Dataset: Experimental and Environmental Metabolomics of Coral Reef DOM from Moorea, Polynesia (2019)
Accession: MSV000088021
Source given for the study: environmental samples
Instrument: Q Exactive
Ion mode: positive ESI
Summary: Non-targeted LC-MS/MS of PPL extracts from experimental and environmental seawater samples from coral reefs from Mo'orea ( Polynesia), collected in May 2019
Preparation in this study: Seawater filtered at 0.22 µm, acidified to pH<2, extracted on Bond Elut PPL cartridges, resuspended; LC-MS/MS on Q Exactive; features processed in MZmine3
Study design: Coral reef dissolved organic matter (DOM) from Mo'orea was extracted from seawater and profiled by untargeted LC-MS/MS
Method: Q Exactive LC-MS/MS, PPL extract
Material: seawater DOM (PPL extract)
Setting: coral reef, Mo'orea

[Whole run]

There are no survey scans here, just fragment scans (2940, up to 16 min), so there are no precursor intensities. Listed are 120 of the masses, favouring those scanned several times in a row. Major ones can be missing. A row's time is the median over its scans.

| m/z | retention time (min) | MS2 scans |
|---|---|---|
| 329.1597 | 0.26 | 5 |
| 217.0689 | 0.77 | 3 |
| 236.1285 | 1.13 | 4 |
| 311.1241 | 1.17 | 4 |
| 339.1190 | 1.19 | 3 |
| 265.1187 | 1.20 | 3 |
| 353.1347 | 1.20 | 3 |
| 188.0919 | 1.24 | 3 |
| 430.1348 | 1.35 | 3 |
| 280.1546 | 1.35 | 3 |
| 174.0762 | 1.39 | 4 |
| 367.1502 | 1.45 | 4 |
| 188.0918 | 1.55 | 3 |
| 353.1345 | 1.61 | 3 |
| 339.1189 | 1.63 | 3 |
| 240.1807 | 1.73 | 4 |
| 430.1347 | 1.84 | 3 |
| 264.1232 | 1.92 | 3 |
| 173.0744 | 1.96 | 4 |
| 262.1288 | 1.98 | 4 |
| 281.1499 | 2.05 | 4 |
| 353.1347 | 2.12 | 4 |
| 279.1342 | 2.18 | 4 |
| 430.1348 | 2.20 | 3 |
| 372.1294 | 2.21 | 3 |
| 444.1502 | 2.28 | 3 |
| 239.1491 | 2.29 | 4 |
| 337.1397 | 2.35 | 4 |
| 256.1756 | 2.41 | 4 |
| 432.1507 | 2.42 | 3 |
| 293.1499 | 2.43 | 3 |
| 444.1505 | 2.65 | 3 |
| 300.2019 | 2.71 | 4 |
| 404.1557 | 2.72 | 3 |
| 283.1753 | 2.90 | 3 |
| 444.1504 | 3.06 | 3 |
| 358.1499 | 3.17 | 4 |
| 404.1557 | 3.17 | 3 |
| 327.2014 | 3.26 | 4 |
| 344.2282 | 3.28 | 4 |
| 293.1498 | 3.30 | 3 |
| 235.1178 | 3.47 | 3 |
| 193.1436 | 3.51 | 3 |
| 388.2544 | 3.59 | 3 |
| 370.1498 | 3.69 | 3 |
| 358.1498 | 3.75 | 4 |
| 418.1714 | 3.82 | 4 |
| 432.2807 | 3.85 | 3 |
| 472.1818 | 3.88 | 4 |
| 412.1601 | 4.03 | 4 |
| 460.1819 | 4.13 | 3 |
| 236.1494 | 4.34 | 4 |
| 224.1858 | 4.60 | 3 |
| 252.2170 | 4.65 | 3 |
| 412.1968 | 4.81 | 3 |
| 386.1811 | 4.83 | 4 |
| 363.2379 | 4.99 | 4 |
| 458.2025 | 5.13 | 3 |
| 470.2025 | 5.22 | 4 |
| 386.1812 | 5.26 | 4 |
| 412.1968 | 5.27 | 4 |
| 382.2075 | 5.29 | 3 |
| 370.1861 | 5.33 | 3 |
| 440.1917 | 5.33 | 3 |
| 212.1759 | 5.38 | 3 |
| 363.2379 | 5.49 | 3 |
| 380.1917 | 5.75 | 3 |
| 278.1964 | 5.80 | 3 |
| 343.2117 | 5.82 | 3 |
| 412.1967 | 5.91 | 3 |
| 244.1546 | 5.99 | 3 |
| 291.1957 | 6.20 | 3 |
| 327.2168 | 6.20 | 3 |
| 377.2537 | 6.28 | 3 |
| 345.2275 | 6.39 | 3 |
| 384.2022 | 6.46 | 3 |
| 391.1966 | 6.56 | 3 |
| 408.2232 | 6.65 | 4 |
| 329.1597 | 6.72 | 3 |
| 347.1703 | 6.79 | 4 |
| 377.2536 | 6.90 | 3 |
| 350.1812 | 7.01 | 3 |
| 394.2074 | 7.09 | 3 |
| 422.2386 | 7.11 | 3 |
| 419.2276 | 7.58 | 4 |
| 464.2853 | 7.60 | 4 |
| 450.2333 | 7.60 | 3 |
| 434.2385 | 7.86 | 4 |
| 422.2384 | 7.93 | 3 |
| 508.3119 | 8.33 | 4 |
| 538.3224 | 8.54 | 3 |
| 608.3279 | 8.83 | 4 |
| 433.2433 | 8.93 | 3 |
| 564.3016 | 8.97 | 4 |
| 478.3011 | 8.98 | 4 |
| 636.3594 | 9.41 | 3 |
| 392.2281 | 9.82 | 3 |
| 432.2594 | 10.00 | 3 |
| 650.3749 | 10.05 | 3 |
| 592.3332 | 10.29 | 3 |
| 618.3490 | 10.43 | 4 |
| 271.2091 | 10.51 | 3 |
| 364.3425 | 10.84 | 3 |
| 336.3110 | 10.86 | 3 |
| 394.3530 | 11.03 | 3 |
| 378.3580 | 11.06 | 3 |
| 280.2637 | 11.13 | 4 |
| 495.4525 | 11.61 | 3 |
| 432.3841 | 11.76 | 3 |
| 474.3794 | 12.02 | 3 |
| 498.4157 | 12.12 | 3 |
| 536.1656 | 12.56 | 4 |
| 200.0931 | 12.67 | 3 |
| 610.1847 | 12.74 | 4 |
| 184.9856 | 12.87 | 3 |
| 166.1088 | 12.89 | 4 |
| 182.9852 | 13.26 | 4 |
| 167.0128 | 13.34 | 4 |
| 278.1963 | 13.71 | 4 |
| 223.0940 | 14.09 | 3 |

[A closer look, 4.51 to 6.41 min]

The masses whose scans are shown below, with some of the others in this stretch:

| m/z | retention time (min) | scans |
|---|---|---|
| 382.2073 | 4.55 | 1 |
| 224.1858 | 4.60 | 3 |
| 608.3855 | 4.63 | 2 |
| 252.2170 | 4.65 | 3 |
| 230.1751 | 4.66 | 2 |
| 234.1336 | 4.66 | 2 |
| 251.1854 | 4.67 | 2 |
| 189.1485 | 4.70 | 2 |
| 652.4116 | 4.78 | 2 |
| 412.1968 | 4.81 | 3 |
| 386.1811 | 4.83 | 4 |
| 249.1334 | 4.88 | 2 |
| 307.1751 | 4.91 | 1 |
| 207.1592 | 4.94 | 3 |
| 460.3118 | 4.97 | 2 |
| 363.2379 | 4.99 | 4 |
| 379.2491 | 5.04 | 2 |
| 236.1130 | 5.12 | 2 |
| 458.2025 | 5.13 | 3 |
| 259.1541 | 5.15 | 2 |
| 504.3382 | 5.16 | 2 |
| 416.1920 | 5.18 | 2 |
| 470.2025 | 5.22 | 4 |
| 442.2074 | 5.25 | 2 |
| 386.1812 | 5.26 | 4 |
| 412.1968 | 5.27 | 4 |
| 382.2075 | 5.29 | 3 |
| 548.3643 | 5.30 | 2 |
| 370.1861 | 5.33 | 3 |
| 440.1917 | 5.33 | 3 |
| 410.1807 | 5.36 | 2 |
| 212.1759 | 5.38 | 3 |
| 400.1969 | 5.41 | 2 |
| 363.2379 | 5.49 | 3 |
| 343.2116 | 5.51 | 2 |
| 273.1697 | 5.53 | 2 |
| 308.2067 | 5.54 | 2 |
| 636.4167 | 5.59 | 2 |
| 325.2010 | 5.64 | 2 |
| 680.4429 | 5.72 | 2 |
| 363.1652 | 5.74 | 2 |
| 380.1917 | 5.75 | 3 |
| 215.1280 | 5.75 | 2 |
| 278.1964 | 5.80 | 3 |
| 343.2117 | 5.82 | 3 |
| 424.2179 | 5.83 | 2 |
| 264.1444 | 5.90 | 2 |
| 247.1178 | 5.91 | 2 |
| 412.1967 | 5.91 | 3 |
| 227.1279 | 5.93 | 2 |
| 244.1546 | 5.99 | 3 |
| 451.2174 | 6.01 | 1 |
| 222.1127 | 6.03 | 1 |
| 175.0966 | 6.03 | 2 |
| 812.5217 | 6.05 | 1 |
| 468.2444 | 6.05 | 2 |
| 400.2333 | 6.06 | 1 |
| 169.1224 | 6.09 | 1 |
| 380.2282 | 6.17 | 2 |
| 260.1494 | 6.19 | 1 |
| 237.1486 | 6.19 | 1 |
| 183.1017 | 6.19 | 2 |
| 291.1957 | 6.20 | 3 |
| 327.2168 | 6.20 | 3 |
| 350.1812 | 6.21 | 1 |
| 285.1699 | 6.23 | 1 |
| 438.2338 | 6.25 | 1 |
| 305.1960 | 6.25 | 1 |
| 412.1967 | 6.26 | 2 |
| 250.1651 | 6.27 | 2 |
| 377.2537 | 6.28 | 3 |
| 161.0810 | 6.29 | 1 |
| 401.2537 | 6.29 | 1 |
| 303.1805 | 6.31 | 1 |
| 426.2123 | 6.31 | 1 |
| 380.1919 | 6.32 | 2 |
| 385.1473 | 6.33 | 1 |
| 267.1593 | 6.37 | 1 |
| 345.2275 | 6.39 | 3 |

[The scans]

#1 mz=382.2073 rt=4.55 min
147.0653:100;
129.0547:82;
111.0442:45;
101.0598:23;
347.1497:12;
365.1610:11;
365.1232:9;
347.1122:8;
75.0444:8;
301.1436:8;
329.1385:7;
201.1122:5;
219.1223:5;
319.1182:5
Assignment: C16H32NO9+; most likely C16H28O9 as [M+NH4]+. No structure assigned.
Peak assignments:
m/z 75.0444 C3H7O2+
m/z 101.0598 C5H9O2+
m/z 111.0442 C6H7O2+
m/z 201.1122 C10H17O4+
m/z 219.1223 C10H19O5+

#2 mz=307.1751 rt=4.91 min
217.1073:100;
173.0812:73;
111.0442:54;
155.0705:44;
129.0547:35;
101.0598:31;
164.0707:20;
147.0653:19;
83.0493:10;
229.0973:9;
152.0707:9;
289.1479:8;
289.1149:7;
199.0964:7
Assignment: C14H27O7+; most likely C14H26O7 as [M+H]+. No structure assigned. Likely class: Fatty Acyls.
Peak assignments:
m/z 83.0493 C5H7O+
m/z 101.0598 C5H9O2+
m/z 111.0442 C6H7O2+
m/z 155.0705 C8H11O3+
m/z 173.0812 C8H13O4+
m/z 217.1073 C10H17O5+ (loss of C4H10O2)

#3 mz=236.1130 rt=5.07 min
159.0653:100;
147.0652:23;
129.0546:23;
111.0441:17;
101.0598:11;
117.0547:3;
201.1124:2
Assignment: C9H18NO6+; most likely C9H14O6 as [M+NH4]+. No structure assigned.
Peak assignments:
m/z 101.0598 C5H9O2+
m/z 111.0441 C6H7O2+
m/z 159.0653 C7H11O4+ (loss of C2H7NO2)
Possible structures for C9H14O6 [M+NH4]+ (probability):
triacetin, CC(=O)OCC(COC(C)=O)OC(C)=O, p=0.24
1,1-diacetyloxypropan-2-yl acetate, CC(=O)OC(C)C(OC(C)=O)OC(C)=O, p=0.09
6-(acetyloxymethoxy)-6-oxohexanoic acid, CC(=O)OCOC(=O)CCCCC(=O)O, p=0.09
3,3-diacetyloxypropyl acetate, CC(=O)OCCC(OC(C)=O)OC(C)=O, p=0.05
none of these, p=0.53

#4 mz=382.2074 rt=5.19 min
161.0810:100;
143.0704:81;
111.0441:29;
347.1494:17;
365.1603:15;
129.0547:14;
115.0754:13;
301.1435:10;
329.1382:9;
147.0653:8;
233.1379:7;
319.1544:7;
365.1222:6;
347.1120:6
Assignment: C16H32NO9+; most likely C16H28O9 as [M+NH4]+. No structure assigned.
Peak assignments:
m/z 111.0441 C6H7O2+
m/z 115.0754 C6H11O2+
m/z 143.0704 C7H11O3+
m/z 161.0810 C7H13O4+
m/z 233.1379 C11H21O5+

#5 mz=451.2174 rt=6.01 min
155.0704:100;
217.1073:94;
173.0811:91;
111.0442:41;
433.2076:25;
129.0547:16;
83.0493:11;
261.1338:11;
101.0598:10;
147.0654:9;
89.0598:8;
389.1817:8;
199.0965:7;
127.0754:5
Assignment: The ion is C20H35O11+. Likely class: Carboxylic acids and derivatives.
Peak assignments:
m/z 83.0493 C5H7O+
m/z 89.0598 C4H9O2+
m/z 101.0598 C5H9O2+
m/z 111.0442 C6H7O2+
m/z 127.0754 C7H11O2+
m/z 155.0704 C8H11O3+
m/z 173.0811 C8H13O4+
m/z 199.0965 C10H15O4+
m/z 217.1073 C10H17O5+
m/z 261.1338 C12H21O6+
m/z 389.1817 C18H29O9+ (loss of C2H6O2)
m/z 433.2076 C20H33O10+ (loss of H2O)

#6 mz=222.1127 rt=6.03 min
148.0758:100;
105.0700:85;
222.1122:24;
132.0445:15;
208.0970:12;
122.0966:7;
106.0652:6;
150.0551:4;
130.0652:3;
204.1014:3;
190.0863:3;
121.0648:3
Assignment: C12H16NO3+; most likely C12H15NO3 as [M+H]+. No structure assigned. Likely class: Fatty Acyls.
Peak assignments:
m/z 105.0700 C8H9+
m/z 106.0652 C7H8N+
m/z 122.0966 C8H12N+
m/z 132.0445 C8H6NO+ (loss of C4H10O2)
m/z 148.0758 C9H10NO+ (loss of C3H6O2)
m/z 208.0970 C11H14NO3+ (loss of CH2)
m/z 222.1122 C12H16NO3+ precursor
Possible structures for C12H15NO3 [M+H]+ (probability):
methyl 3-oxo-3-(2-phenylethylamino)propanoate, COC(=O)CC(=O)NCCc1ccccc1, p=0.18
O=C(O)CCC(=O)NCCc1ccccc1, p=0.04
none of these, p=0.78

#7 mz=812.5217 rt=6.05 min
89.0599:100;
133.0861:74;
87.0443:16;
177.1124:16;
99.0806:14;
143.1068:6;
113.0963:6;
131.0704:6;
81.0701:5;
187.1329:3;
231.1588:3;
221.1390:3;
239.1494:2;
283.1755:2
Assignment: C36H78NO18+; most likely C36H74O18 as [M+NH4]+. No structure assigned. Likely class: Organooxygen compounds.
Peak assignments:
m/z 81.0701 C6H9+
m/z 87.0443 C4H7O2+
m/z 89.0599 C4H9O2+
m/z 99.0806 C6H11O+
m/z 113.0963 C7H13O+
m/z 131.0704 C6H11O3+
m/z 133.0861 C6H13O3+
m/z 143.1068 C8H15O2+
m/z 177.1124 C8H17O4+

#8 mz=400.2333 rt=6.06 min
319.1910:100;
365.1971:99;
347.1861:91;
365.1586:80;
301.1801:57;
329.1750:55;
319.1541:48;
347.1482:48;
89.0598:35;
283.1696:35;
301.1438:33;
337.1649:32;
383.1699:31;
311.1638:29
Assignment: C20H34NO7+; most likely C20H30O7 as [M+NH4]+. No structure assigned.
Peak assignments:
m/z 89.0598 C4H9O2+
m/z 283.1696 C19H23O2+
m/z 301.1438 C18H21O4+
m/z 301.1801 C19H25O3+
m/z 311.1638 C20H23O3+
m/z 319.1541 C18H23O5+
m/z 319.1910 C19H27O4+
m/z 329.1750 C20H25O4+
m/z 337.1649 C18H25O6+
m/z 347.1861 C20H27O5+ (loss of 2 H2O + NH3)
m/z 365.1971 C20H29O6+ (loss of H2O + NH3)

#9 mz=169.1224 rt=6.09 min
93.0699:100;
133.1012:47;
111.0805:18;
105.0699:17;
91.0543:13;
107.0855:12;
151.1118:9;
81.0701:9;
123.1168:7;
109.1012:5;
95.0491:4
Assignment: C10H17O2+; most likely C10H16O2 as [M+H]+. No structure assigned.
Peak assignments:
m/z 81.0701 C6H9+ (loss of C4H8O2)
m/z 91.0543 C7H7+
m/z 93.0699 C7H9+ (loss of C3H8O2)
m/z 105.0699 C8H9+
m/z 107.0855 C8H11+ (loss of C2H6O2)
m/z 109.1012 C8H13+ (loss of C2H4O2)
m/z 111.0805 C7H11O+ (loss of C3H6O)
m/z 123.1168 C9H15+ (loss of CH2O2)
m/z 133.1012 C10H13+ (loss of 2 H2O)
m/z 151.1118 C10H15O+ (loss of H2O)

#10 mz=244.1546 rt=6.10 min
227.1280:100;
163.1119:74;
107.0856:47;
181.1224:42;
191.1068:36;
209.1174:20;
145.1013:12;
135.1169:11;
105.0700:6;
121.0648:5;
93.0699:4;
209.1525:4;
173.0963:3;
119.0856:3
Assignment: C12H22NO4+; most likely C12H18O4 as [M+NH4]+. No structure assigned.
Peak assignments:
m/z 93.0699 C7H9+
m/z 105.0700 C8H9+
m/z 107.0856 C8H11+
m/z 121.0648 C8H9O+
m/z 135.1169 C10H15+
m/z 145.1013 C11H13+
m/z 163.1119 C11H15O+
m/z 181.1224 C11H17O2+ (loss of CH5NO2)
m/z 191.1068 C12H15O2+ (loss of 2 H2O + NH3)
m/z 209.1174 C12H17O3+ (loss of H2O + NH3)
m/z 227.1280 C12H19O4+ (loss of NH3)

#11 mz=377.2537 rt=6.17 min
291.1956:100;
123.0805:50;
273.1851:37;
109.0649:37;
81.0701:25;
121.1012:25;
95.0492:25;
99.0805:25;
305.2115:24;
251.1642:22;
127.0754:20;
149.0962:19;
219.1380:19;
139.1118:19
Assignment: C19H37O7+; most likely C19H36O7 as [M+H]+. No structure assigned. Likely class: Fatty Acyls.
Peak assignments:
m/z 81.0701 C6H9+
m/z 95.0492 C6H7O+
m/z 99.0805 C6H11O+
m/z 109.0649 C7H9O+
m/z 121.1012 C9H13+
m/z 123.0805 C8H11O+
m/z 127.0754 C7H11O2+
m/z 139.1118 C9H15O+
m/z 149.0962 C10H13O+
m/z 273.1851 C18H25O2+
m/z 291.1956 C18H27O3+
m/z 305.2115 C19H29O3+

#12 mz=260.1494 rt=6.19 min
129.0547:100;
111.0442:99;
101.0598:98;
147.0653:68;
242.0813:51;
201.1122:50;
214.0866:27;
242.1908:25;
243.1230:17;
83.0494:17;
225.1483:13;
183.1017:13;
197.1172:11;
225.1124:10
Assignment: C12H22NO5+; most likely C12H18O5 as [M+NH4]+. No structure assigned.
Peak assignments:
m/z 83.0494 C5H7O+
m/z 101.0598 C5H9O2+
m/z 111.0442 C6H7O2+
m/z 183.1017 C10H15O3+ (loss of C2H7NO2)
m/z 197.1172 C11H17O3+ (loss of CH5NO2)
m/z 201.1122 C10H17O4+ (loss of C2H5NO)
m/z 225.1124 C12H17O4+ (loss of H2O + NH3)
m/z 243.1230 C12H19O5+ (loss of NH3)

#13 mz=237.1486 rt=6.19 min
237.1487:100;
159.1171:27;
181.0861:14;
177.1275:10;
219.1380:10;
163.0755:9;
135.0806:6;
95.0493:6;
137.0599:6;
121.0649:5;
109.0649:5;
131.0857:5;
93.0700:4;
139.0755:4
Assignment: The ion is C14H21O3+.
Peak assignments:
m/z 93.0700 C7H9+
m/z 95.0493 C6H7O+
m/z 109.0649 C7H9O+
m/z 121.0649 C8H9O+
m/z 131.0857 C10H11+
m/z 135.0806 C9H11O+
m/z 137.0599 C8H9O2+
m/z 139.0755 C8H11O2+ (loss of C6H10O)
m/z 159.1171 C12H15+ (loss of C2H6O3)
m/z 163.0755 C10H11O2+ (loss of C4H10O)
m/z 177.1275 C12H17O+ (loss of C2H4O2)
m/z 181.0861 C10H13O3+ (loss of C4H8)
m/z 219.1380 C14H19O2+ (loss of H2O)
m/z 237.1487 C14H21O3+ precursor

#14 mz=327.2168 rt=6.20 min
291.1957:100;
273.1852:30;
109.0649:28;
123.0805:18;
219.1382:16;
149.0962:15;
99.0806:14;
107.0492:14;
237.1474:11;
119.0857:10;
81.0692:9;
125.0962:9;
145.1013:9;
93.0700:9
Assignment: C18H31O5+; most likely C18H30O5 as [M+H]+. No structure assigned.
Peak assignments:
m/z 81.0692 C6H9+
m/z 93.0700 C7H9+
m/z 99.0806 C6H11O+
m/z 107.0492 C7H7O+
m/z 109.0649 C7H9O+
m/z 119.0857 C9H11+
m/z 123.0805 C8H11O+
m/z 125.0962 C8H13O+
m/z 145.1013 C11H13+
m/z 149.0962 C10H13O+
m/z 273.1852 C18H25O2+ (loss of 3 H2O)
m/z 291.1957 C18H27O3+ (loss of 2 H2O)

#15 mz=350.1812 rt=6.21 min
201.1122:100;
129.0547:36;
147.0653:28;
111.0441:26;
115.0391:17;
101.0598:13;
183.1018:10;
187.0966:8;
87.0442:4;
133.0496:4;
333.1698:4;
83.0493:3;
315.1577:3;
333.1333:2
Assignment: C15H28NO8+; most likely C15H24O8 as [M+NH4]+. No structure assigned.
Peak assignments:
m/z 87.0442 C4H7O2+
m/z 101.0598 C5H9O2+
m/z 111.0441 C6H7O2+
m/z 115.0391 C5H7O3+
m/z 133.0496 C5H9O4+
m/z 183.1018 C10H15O3+
m/z 187.0966 C9H15O4+
m/z 201.1122 C10H17O4+

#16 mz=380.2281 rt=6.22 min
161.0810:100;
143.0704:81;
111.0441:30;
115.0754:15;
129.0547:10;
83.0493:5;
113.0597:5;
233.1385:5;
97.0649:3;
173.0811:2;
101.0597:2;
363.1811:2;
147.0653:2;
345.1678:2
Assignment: C17H34NO8+; most likely C17H30O8 as [M+NH4]+. No structure assigned.
Peak assignments:
m/z 83.0493 C5H7O+
m/z 111.0441 C6H7O2+
m/z 113.0597 C6H9O2+
m/z 115.0754 C6H11O2+
m/z 143.0704 C7H11O3+
m/z 161.0810 C7H13O4+
m/z 233.1385 C11H21O5+

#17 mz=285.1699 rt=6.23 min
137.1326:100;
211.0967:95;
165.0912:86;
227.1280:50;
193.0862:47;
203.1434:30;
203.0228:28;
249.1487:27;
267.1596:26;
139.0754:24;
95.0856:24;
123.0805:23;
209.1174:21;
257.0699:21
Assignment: C15H25O5+; most likely C15H24O5 as [M+H]+. No structure assigned.
Peak assignments:
m/z 95.0856 C7H11+
m/z 123.0805 C8H11O+
m/z 137.1326 C10H17+
m/z 139.0754 C8H11O2+
m/z 165.0912 C10H13O2+
m/z 203.1434 C14H19O+
m/z 209.1174 C12H17O3+ (loss of C3H8O2)
m/z 211.0967 C11H15O4+ (loss of C4H10O)
m/z 227.1280 C12H19O4+ (loss of C3H6O)
m/z 249.1487 C15H21O3+ (loss of 2 H2O)
m/z 267.1596 C15H23O4+ (loss of H2O)

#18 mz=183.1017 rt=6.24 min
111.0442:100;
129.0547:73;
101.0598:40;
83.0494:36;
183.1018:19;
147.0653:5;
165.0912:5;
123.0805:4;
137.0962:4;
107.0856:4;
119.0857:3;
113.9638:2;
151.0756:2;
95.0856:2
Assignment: The ion is C10H15O3+. May be an in-source fragment.
Peak assignments:
m/z 83.0494 C5H7O+
m/z 101.0598 C5H9O2+ (loss of C5H6O)
m/z 111.0442 C6H7O2+ (loss of C4H8O)
m/z 165.0912 C10H13O2+ (loss of H2O)
m/z 183.1018 C10H15O3+ precursor

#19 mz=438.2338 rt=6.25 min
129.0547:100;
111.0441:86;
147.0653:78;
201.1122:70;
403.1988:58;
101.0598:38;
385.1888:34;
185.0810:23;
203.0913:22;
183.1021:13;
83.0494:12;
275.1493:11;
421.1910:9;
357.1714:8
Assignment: C19H36NO10+; most likely C19H32O10 as [M+NH4]+. No structure assigned.
Peak assignments:
m/z 83.0494 C5H7O+
m/z 101.0598 C5H9O2+
m/z 111.0441 C6H7O2+
m/z 183.1021 C10H15O3+
m/z 185.0810 C9H13O4+
m/z 201.1122 C10H17O4+
m/z 203.0913 C9H15O5+
m/z 275.1493 C13H23O6+

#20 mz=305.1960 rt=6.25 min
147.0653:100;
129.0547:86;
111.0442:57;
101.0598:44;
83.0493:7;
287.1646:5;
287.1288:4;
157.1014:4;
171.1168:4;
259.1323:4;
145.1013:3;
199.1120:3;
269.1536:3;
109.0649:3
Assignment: C15H29O6+; most likely C15H28O6 as [M+H]+. No structure assigned. Likely class: Fatty Acyls.
Peak assignments:
m/z 83.0493 C5H7O+
m/z 101.0598 C5H9O2+
m/z 111.0442 C6H7O2+

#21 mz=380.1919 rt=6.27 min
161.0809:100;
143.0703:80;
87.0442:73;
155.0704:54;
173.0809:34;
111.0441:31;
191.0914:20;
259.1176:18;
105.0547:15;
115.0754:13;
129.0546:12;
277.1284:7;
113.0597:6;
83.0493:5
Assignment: C16H30NO9+; most likely C16H26O9 as [M+NH4]+. No structure assigned. Likely class: Carboxylic acids and derivatives.
Peak assignments:
m/z 83.0493 C5H7O+
m/z 87.0442 C4H7O2+
m/z 105.0547 C4H9O3+
m/z 111.0441 C6H7O2+
m/z 113.0597 C6H9O2+
m/z 115.0754 C6H11O2+
m/z 143.0703 C7H11O3+
m/z 155.0704 C8H11O3+
m/z 161.0809 C7H13O4+
m/z 173.0809 C8H13O4+
m/z 191.0914 C8H15O5+
m/z 259.1176 C12H19O6+
m/z 277.1284 C12H21O7+
Possible structures for C16H26O9 [M+NH4]+ (probability):
CC(O)CC(=O)OC(C)CC(=O)OC(C)CC(=O)OC(C)CC(=O)O, p=0.33
none of these, p=0.67

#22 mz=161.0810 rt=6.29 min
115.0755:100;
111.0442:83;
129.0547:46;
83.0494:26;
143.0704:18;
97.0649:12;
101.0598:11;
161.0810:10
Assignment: The ion is C7H13O4+. May be an in-source fragment.
Peak assignments:
m/z 83.0494 C5H7O+ (loss of C2H6O3)
m/z 97.0649 C6H9O+ (loss of CH2O2 + H2O)
m/z 101.0598 C5H9O2+ (loss of C2H4O2)
m/z 111.0442 C6H7O2+
m/z 115.0755 C6H11O2+ (loss of CH2O2)
m/z 143.0704 C7H11O3+ (loss of H2O)
m/z 161.0810 C7H13O4+ precursor

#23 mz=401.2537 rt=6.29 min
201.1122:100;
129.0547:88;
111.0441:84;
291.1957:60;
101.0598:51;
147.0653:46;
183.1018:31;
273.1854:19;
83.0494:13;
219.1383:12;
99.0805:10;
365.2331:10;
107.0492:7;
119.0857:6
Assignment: The ion is C21H37O7+.
Peak assignments:
m/z 83.0494 C5H7O+
m/z 99.0805 C6H11O+
m/z 101.0598 C5H9O2+
m/z 107.0492 C7H7O+
m/z 111.0441 C6H7O2+
m/z 119.0857 C9H11+
m/z 183.1018 C10H15O3+
m/z 201.1122 C10H17O4+
m/z 219.1383 C14H19O2+
m/z 273.1854 C18H25O2+
m/z 291.1957 C18H27O3+
m/z 365.2331 C21H33O5+ (loss of 2 H2O)

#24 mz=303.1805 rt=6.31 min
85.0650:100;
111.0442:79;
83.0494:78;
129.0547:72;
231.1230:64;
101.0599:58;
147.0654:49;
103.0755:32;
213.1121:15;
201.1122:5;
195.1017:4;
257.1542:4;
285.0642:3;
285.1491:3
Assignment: C15H27O6+; most likely C15H26O6 as [M+H]+. No structure assigned.
Peak assignments:
m/z 83.0494 C5H7O+
m/z 85.0650 C5H9O+
m/z 101.0599 C5H9O2+
m/z 103.0755 C5H11O2+
m/z 111.0442 C6H7O2+
m/z 201.1122 C10H17O4+
m/z 213.1121 C11H17O4+ (loss of C4H10O2)
m/z 231.1230 C11H19O5+ (loss of C4H8O)

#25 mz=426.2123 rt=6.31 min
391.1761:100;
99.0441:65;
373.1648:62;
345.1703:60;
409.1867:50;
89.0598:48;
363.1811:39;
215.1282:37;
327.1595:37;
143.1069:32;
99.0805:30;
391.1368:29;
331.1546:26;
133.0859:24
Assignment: C21H32NO8+; most likely C21H28O8 as [M+NH4]+. No structure assigned.
Peak assignments:
m/z 89.0598 C4H9O2+
m/z 99.0441 C5H7O2+
m/z 99.0805 C6H11O+
m/z 133.0859 C6H13O3+
m/z 143.1069 C8H15O2+
m/z 215.1282 C11H19O4+
m/z 327.1595 C20H23O4+
m/z 331.1546 C19H23O5+
m/z 345.1703 C20H25O5+
m/z 363.1811 C20H27O6+ (loss of CH5NO2)
m/z 373.1648 C21H25O6+ (loss of 2 H2O + NH3)
m/z 391.1761 C21H27O7+ (loss of H2O + NH3)
m/z 409.1867 C21H29O8+ (loss of NH3)

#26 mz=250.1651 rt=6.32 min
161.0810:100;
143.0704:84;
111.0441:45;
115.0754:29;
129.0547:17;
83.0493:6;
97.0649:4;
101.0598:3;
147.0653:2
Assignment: C11H24NO5+; most likely C11H20O5 as [M+NH4]+. No structure assigned.
Peak assignments:
m/z 83.0493 C5H7O+
m/z 97.0649 C6H9O+
m/z 111.0441 C6H7O2+
m/z 115.0754 C6H11O2+
m/z 161.0810 C7H13O4+ (loss of C4H11NO)
Possible structures for C11H20O5 [M+NH4]+ (probability):
7-(4-hydroxybutoxy)-7-oxoheptanoic acid, O=C(O)CCCCCC(=O)OCCCCO, p=0.11
6-O-(4-hydroxybutyl) 1-O-methyl hexanedioate, COC(=O)CCCCC(=O)OCCCCO, p=0.08
none of these, p=0.81

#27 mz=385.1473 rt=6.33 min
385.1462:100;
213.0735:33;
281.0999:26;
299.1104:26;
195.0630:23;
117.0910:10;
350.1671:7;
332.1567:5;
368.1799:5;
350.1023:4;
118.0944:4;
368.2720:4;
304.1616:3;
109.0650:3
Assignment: Elutes with scan 21, and the two masses fit one molecule, C16H26O9, as [M+NH4]+ there and [M+Na]+ here. The ion is then C16H26NaO9+.
Peak assignments:
m/z 109.0650 C7H9O+
m/z 117.0910 C6H13O2+
m/z 195.0630 C8H12NaO4+
m/z 213.0735 C8H14NaO5+
m/z 281.0999 C12H18NaO6+
m/z 299.1104 C12H20NaO7+ (loss of C4H6O2)
m/z 385.1462 C16H26NaO9+ precursor
Possible structures for C16H26O9 [M+Na]+ (probability):
CC(O)CC(=O)OC(C)CC(=O)OC(C)CC(=O)OC(C)CC(=O)O, p=0.46
CCC(O)C(=O)OC(CC)C(=O)OC(CC)C(=O)OC(CC)C(=O)O, p=0.04
none of these, p=0.50

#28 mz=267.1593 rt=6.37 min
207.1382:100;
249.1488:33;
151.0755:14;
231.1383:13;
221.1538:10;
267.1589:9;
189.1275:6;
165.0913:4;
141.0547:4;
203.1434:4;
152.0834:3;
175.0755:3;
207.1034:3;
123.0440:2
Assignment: The ion is C15H23O4+.
Peak assignments:
m/z 141.0547 C7H9O3+
m/z 151.0755 C9H11O2+
m/z 165.0913 C10H13O2+
m/z 189.1275 C13H17O+ (loss of C2H6O3)
m/z 207.1382 C13H19O2+ (loss of C2H4O2)
m/z 221.1538 C14H21O2+ (loss of CH2O2)
m/z 231.1383 C15H19O2+ (loss of 2 H2O)
m/z 249.1488 C15H21O3+ (loss of H2O)
m/z 267.1589 C15H23O4+ precursor

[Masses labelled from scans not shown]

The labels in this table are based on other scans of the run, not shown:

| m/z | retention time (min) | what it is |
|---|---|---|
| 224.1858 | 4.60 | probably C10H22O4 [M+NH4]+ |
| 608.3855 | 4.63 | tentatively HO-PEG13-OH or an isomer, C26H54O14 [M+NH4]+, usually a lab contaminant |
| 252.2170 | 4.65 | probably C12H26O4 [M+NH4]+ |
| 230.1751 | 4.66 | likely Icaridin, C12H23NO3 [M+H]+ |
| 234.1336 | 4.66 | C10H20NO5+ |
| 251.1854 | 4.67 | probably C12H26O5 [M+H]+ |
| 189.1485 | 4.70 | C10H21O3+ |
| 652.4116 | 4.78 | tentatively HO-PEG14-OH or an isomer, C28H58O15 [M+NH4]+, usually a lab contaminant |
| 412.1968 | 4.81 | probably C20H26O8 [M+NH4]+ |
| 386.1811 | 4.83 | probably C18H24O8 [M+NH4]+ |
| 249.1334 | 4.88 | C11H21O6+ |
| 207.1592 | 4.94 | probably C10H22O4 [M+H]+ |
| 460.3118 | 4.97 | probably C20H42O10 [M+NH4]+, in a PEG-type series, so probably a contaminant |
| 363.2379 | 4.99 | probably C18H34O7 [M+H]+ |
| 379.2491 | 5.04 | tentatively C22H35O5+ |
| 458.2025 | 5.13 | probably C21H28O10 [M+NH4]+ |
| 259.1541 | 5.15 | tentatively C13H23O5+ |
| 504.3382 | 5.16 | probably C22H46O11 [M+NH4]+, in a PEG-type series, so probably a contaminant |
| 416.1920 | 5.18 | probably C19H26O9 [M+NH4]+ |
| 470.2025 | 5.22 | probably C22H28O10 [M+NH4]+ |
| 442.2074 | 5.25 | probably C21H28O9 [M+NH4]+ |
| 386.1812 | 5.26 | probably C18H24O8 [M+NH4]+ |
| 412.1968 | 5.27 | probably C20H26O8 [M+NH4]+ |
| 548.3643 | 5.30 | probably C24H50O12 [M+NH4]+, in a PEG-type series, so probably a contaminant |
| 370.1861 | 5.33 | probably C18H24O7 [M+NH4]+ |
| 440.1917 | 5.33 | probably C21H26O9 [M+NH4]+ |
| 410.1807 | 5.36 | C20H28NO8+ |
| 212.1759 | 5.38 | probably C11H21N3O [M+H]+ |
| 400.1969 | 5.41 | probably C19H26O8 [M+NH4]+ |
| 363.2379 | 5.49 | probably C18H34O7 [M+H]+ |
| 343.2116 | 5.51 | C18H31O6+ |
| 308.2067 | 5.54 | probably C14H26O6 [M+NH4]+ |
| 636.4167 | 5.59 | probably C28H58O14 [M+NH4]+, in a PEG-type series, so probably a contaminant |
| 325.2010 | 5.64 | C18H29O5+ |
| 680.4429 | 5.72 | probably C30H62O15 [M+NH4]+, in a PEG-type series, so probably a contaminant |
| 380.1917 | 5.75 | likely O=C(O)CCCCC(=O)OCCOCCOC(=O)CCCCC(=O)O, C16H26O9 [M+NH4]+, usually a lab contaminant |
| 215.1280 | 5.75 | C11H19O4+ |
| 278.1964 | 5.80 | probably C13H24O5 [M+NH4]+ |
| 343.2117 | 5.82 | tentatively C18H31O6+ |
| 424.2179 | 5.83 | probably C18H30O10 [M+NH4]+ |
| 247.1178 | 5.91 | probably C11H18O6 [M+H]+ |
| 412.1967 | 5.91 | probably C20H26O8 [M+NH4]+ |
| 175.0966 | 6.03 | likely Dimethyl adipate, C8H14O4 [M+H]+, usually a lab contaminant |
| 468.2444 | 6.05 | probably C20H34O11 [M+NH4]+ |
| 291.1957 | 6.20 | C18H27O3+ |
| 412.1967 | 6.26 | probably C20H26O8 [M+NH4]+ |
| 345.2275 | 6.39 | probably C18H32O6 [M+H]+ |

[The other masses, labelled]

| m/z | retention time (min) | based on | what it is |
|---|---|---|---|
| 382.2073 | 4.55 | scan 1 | probably C16H28O9 [M+NH4]+ |
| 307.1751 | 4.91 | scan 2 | probably C14H26O7 [M+H]+ |
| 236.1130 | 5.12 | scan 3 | probably C9H14O6 [M+NH4]+ |
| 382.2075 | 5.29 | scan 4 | probably C16H28O9 [M+NH4]+ |
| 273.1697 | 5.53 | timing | probably [M+H-H2O]+ of the molecule that gives 308.2067 (C14H26O6) |
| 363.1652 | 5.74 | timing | probably [M+H]+ of the molecule that gives 380.1917 (likely O=C(O)CCCCC(=O)OCCOCCOC(=O)CCCCC(=O)O), usually a lab contaminant |
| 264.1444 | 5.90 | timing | probably [M+NH4]+ of the molecule that gives 247.1178 (C11H18O6) |
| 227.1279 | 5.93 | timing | probably [M+H]+ of the molecule that gives 244.1546 (C12H18O4) |
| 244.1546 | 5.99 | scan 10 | probably C12H18O4 [M+NH4]+ |
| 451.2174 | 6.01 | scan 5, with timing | probably [M+H]+ of the molecule that gives 468.2444 (C20H34O11) |
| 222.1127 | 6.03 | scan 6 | probably C12H15NO3 [M+H]+ |
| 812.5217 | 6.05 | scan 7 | probably C36H74O18 [M+NH4]+, in a PEG-type series, so probably a contaminant |
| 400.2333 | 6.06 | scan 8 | probably C20H30O7 [M+NH4]+ |
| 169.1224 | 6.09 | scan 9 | probably C10H16O2 [M+H]+ |
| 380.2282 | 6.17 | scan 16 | probably C17H30O8 [M+NH4]+ |
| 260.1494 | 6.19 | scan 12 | probably C12H18O5 [M+NH4]+ |
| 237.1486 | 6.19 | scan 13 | C14H21O3+ |
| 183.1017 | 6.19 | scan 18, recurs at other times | C10H15O3+ (perhaps background, or a peak's tail) |
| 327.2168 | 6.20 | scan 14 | probably C18H30O5 [M+H]+ |
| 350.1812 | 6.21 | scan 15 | probably C15H24O8 [M+NH4]+ |
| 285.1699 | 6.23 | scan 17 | probably C15H24O5 [M+H]+ |
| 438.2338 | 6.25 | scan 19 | probably C19H32O10 [M+NH4]+ |
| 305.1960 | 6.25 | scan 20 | probably C15H28O6 [M+H]+ |
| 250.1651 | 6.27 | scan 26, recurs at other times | probably C11H20O5 [M+NH4]+ (perhaps background, or a peak's tail) |
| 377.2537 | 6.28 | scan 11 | probably C19H36O7 [M+H]+ |
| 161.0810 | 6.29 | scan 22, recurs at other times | C7H13O4+ (perhaps background, or a peak's tail) |
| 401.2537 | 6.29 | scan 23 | C21H37O7+ |
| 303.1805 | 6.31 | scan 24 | probably C15H26O6 [M+H]+ |
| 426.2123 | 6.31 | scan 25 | probably C21H28O8 [M+NH4]+ |
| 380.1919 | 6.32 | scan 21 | probably C16H26O9 [M+NH4]+ |
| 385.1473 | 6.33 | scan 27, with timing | probably [M+Na]+ of the molecule that gives 380.1919 (C16H26O9) |
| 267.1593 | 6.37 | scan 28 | C15H23O4+ |

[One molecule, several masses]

- At 5.54 min, 2 masses probably come from one molecule, C14H26O6: 308.2067 [M+NH4]+ and 273.1697 [M+H-H2O]+.
- At 5.75 min, 2 masses probably come from one molecule, likely O=C(O)CCCCC(=O)OCCOCCOC(=O)CCCCC(=O)O (C16H26O9), usually a lab contaminant: 380.1917 [M+NH4]+ and 363.1652 [M+H]+.
- At 5.91 min, 2 masses probably come from one molecule, C11H18O6: 247.1178 [M+H]+ and 264.1444 [M+NH4]+.
- At 5.99 min, 2 masses probably come from one molecule, C12H18O4: 244.1546 [M+NH4]+ and 227.1279 [M+H]+.
- At 6.05 min, 2 masses probably come from one molecule, C20H34O11: 468.2444 [M+NH4]+ and 451.2174 [M+H]+.
- At 6.32 min, 2 masses probably come from one molecule, C16H26O9: 380.1919 [M+NH4]+ and 385.1473 [M+Na]+.